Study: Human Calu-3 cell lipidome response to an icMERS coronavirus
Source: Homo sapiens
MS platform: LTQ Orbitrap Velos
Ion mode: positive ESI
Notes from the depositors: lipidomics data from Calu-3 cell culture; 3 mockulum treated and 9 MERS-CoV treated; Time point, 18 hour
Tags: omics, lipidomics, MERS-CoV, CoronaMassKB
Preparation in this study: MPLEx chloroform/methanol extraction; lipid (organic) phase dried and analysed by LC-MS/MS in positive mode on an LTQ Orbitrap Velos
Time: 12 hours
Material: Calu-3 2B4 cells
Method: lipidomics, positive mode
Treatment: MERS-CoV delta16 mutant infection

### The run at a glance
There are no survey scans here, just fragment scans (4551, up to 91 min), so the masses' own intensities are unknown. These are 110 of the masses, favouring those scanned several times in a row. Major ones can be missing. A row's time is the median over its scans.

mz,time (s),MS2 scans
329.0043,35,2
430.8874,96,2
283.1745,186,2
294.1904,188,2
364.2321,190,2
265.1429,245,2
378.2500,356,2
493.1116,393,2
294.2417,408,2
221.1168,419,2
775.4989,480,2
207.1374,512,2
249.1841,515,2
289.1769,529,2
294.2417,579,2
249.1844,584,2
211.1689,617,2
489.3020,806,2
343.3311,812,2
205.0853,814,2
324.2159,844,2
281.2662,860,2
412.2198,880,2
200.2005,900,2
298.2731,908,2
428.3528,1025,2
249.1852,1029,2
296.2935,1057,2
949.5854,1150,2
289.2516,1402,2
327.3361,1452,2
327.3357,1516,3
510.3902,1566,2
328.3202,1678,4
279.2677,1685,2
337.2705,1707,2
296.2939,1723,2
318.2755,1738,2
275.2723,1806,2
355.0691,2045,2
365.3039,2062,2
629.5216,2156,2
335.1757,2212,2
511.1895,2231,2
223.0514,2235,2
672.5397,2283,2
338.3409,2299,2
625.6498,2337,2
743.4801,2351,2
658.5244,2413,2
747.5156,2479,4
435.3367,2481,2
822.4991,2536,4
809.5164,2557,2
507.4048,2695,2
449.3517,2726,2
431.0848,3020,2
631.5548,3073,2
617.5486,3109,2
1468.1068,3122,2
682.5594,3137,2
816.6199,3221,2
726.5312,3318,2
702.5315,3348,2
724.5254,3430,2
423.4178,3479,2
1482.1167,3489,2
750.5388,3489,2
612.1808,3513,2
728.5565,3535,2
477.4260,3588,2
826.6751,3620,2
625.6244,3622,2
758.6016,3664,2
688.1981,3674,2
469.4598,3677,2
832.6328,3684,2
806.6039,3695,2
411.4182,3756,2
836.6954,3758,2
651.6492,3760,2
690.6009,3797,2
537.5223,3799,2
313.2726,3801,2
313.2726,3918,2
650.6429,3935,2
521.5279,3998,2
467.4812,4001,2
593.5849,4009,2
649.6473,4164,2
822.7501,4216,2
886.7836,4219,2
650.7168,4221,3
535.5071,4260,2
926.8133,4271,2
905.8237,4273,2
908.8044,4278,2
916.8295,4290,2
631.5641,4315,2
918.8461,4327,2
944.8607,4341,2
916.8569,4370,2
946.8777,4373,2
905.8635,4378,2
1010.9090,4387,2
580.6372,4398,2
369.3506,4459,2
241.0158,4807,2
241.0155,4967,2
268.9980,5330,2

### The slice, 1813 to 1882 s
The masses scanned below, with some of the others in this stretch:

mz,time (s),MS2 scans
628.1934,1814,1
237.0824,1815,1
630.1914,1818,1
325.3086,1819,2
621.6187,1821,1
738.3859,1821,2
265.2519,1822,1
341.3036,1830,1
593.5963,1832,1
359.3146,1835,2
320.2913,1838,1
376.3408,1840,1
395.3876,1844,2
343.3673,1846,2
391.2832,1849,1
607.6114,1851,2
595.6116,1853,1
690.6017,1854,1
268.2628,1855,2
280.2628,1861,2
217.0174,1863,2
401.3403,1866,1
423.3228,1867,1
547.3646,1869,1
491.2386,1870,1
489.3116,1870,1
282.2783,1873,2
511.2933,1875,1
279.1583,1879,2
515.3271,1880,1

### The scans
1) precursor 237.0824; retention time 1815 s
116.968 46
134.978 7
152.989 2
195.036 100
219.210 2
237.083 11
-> Reads as inorganic or metal-containing ion. (p = 0.93)

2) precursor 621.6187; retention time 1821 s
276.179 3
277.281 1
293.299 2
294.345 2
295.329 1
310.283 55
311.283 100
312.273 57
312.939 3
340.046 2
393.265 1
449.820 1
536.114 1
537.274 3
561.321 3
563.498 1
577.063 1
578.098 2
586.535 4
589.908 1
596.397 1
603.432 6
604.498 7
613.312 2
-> Tentative composition C40H79N2O2+. What was isolated is the M+2 isotope of that ion.

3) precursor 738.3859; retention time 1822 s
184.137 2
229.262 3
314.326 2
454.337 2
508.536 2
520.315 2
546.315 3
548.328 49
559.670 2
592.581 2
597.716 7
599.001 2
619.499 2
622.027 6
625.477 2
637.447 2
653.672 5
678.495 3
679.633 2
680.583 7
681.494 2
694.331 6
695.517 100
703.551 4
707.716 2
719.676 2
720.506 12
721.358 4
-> Tentative composition C42H57KN3O6+. Another ion of the same compound would help confirm this.

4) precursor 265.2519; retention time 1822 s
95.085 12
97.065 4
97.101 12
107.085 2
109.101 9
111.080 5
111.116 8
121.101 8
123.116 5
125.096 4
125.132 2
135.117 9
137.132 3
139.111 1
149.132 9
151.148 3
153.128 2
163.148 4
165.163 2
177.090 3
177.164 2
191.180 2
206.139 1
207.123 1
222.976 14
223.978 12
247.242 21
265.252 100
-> Ion formula C18H33O+; adduct and structure open. (p = 1.00). Class: Fatty Acyls.
Peak assignments:
- 95.085: C7H11+
- 97.065: C6H9O+
- 97.101: C7H13+
- 107.085: C8H11+
- 109.101: C8H13+
- 111.080: C7H11O+
- 111.116: C8H15+
- 121.101: C9H13+
- 123.116: C9H15+
- 125.096: C8H13O+
- 125.132: C9H17+
- 135.117: C10H15+
- 137.132: C10H17+
- 139.111: C9H15O+
- 149.132: C11H17+
- 151.148: C11H19+
- 153.128: C10H17O+
- 163.148: C12H19+
- 165.163: C12H21+
- 177.164: C13H21+ (C5H12O lost)
- 191.180: C14H23+ (C4H10O lost)
- 247.242: C18H31+ (H2O lost)
- 265.252: C18H33O+ precursor

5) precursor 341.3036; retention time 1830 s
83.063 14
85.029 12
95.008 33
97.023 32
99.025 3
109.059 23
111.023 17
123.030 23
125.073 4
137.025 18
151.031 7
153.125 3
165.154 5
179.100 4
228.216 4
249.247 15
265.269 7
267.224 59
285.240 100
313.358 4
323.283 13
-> Ion formula C21H41O3+; adduct and structure open. A better scan would help confirm this.

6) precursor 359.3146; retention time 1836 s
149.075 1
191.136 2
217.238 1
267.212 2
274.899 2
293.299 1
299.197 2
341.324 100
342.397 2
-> Tentative composition C21H43O4+. A better scan would help confirm this. Much of the strong signal is not assigned to this ion.

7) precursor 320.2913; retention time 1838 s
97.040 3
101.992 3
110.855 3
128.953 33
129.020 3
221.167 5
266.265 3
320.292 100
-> Tentative composition C19H39NNaO+. Another ion of the same compound would help confirm this.

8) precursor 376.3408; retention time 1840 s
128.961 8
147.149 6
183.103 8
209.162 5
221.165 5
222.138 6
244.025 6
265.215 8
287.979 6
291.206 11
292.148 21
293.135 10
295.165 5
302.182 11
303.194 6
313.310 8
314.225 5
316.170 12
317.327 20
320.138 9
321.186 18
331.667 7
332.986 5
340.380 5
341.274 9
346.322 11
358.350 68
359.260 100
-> Tentative composition C21H46NO4+. A better scan would help confirm this.

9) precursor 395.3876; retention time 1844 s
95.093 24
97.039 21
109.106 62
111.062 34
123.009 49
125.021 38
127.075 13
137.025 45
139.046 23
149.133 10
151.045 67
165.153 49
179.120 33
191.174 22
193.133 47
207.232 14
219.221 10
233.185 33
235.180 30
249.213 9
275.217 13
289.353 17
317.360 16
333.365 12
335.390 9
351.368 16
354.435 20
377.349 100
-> Ion formula C26H51O2+; adduct and structure open. A better scan would help confirm this. Much of the strong signal is not assigned to this ion.

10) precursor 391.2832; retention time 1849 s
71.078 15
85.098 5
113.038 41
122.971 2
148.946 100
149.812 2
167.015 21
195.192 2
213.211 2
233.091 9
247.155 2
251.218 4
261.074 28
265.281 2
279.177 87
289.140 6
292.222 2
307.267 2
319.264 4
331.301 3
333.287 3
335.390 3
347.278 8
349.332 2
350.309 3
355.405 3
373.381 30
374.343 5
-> Tentative composition C24H39O4+. Much of the strong signal is not assigned to this ion.

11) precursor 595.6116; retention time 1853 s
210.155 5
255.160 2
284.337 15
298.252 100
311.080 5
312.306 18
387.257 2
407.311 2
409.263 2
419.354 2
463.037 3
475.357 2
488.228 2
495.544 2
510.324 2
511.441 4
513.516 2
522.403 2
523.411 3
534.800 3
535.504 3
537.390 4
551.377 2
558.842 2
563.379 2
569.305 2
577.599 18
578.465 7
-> Tentative composition C38H79N2O2+.

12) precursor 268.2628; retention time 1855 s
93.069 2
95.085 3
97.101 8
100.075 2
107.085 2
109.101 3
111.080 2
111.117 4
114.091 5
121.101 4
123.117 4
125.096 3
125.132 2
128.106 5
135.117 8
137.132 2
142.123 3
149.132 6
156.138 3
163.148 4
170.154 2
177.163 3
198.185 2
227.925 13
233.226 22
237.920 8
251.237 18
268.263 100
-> A weak lead: FA 17:1 amide, C17H33NO, [M+H]+. (p = 0.60).
Peak assignments:
- 93.069: C7H9+
- 95.085: C7H11+
- 97.101: C7H13+
- 100.075: C5H10NO+
- 107.085: C8H11+
- 109.101: C8H13+
- 111.080: C7H11O+
- 111.117: C8H15+
- 114.091: C6H12NO+
- 121.101: C9H13+
- 123.117: C9H15+
- 125.096: C8H13O+
- 125.132: C9H17+
- 128.106: C7H14NO+
- 135.117: C10H15+
- 137.132: C10H17+
- 142.123: C8H16NO+
- 156.138: C9H18NO+
- 170.154: C10H20NO+ (C7H14 lost)
- 198.185: C12H24NO+ (C5H10 lost)
- 233.226: C17H29+ (H2O + NH3 lost)
- 251.237: C17H31O+ (NH3 lost)
- 268.263: C17H34NO+ precursor

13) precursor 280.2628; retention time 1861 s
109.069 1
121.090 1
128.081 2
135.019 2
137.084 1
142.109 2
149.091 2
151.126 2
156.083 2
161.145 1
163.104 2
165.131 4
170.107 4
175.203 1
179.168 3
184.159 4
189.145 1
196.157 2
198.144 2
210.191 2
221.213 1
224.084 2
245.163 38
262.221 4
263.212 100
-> Ion formula C18H34NO+; adduct and structure open. A better scan would help confirm this. Much of the strong signal is not assigned to this ion.

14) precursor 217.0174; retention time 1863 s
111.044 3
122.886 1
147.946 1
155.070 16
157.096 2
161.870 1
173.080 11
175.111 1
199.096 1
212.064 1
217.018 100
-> Low-mass fragments fit 111.044 C6H7O2+.

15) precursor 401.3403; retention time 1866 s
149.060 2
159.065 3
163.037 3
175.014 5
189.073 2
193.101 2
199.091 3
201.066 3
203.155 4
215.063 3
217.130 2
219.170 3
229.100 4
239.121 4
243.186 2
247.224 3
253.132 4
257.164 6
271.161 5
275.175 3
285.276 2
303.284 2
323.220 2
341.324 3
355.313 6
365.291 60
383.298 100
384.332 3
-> Tentative composition C27H45O2+. A better scan would help confirm this. Much of the strong signal is not assigned to this ion.

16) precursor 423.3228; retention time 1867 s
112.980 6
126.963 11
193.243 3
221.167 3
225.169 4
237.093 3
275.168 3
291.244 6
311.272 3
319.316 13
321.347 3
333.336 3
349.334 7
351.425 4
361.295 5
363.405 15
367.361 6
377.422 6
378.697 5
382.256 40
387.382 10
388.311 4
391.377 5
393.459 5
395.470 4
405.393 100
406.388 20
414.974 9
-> Ion formula C27H44NaO2+; adduct and structure open. Another ion of the same compound would help confirm this.

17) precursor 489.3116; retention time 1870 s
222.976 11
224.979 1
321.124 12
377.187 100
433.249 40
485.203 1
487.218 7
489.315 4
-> Ion C29H46O4P+, likely [M+H]+ of C29H45O4P; structure open. (p = 0.91).
Peak assignments:
- 321.124: C17H22O4P+
- 377.187: C21H30O4P+
- 433.249: C25H38O4P+ (C4H8 lost)
- 489.315: C29H46O4P+ precursor
Candidates for C29H45O4P [M+H]+, with the chance of each:
- bis(2,4-ditert-butylphenyl) methyl phosphate, COP(=O)(Oc1ccc(C(C)(C)C)cc1C(C)(C)C)Oc1ccc(C(C)(C)C)cc1C(C)(C)C: 0.37
- none of these: 0.63

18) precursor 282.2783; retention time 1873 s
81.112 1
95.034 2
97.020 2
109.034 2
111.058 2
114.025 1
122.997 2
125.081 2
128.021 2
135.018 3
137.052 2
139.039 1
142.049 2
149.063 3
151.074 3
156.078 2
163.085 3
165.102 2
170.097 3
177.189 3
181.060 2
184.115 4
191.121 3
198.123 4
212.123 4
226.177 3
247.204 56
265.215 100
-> Ion formula C18H36NO+; adduct and structure open. A better scan would help confirm this. Much of the strong signal is not assigned to this ion.

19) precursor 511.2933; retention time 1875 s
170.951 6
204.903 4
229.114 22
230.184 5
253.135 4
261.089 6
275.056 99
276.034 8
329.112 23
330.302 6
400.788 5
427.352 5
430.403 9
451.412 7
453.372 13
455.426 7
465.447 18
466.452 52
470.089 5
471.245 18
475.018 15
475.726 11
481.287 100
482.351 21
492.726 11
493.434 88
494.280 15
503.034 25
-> Ion formula C29H45NaO4P+; adduct and structure open. Another ion of the same compound would help confirm this.

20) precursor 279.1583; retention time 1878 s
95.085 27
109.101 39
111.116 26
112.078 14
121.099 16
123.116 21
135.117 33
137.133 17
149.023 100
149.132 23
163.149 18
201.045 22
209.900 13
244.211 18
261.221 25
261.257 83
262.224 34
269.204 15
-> Ion C16H23O4+, likely [M+H]+ of C16H22O4; structure open.

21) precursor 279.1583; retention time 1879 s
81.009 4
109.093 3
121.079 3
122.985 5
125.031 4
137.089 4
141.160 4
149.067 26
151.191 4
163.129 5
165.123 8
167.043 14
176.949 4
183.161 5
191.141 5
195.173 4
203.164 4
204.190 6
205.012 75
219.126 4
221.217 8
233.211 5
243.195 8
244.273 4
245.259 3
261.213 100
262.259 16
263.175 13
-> Tentative composition C16H23O4+. Much of the strong signal is not assigned to this ion.

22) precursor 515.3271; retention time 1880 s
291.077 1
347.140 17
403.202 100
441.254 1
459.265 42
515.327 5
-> Ion C31H48O4P+, likely [M+H]+ of C31H47O4P; structure open. (p = 0.85).
Peak assignments:
- 347.140: C19H24O4P+
- 403.202: C23H32O4P+
- 459.265: C27H40O4P+ (C4H8 lost)
- 515.327: C31H48O4P+ precursor

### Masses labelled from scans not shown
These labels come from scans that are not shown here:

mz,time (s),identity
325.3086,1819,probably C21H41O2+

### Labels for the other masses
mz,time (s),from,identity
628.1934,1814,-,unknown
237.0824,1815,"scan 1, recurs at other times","probably an inorganic or metal-containing ion (perhaps background, or a peak's tail)"
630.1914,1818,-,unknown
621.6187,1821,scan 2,perhaps an isotope peak of C40H79N2O2+
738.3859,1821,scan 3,tentatively C42H57KN3O6+
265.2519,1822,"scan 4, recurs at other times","C18H33O+ (perhaps background, or a peak's tail)"
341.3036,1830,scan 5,probably C21H41O3+
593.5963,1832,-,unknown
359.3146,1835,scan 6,tentatively C21H43O4+ (the spectrum may be mixed)
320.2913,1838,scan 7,tentatively C19H39NNaO+
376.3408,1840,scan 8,tentatively C21H46NO4+
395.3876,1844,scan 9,probably C26H51O2+ (the spectrum may be mixed)
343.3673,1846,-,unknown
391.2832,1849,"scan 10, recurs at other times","tentatively C24H39O4+ (the spectrum may be mixed) (perhaps background, or a peak's tail)"
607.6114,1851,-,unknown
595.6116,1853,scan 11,tentatively C38H79N2O2+
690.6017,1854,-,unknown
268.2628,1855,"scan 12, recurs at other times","tentatively FA 17:1 amide, C17H33NO [M+H]+ (perhaps background, or a peak's tail)"
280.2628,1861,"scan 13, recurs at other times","probably C18H34NO+ (the spectrum may be mixed) (perhaps background, or a peak's tail)"
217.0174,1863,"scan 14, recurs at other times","unknown (perhaps background, or a peak's tail)"
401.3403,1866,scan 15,tentatively C27H45O2+ (the spectrum may be mixed)
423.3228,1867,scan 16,probably C27H44NaO2+
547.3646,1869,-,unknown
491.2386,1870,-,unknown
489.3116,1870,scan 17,probably C29H45O4P [M+H]+
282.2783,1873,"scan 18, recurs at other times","probably C18H36NO+ (the spectrum may be mixed) (perhaps background, or a peak's tail)"
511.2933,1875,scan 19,probably C29H45NaO4P+
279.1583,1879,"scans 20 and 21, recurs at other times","probably C16H22O4 [M+H]+ (perhaps background, or a peak's tail)"
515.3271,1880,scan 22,probably C31H47O4P [M+H]+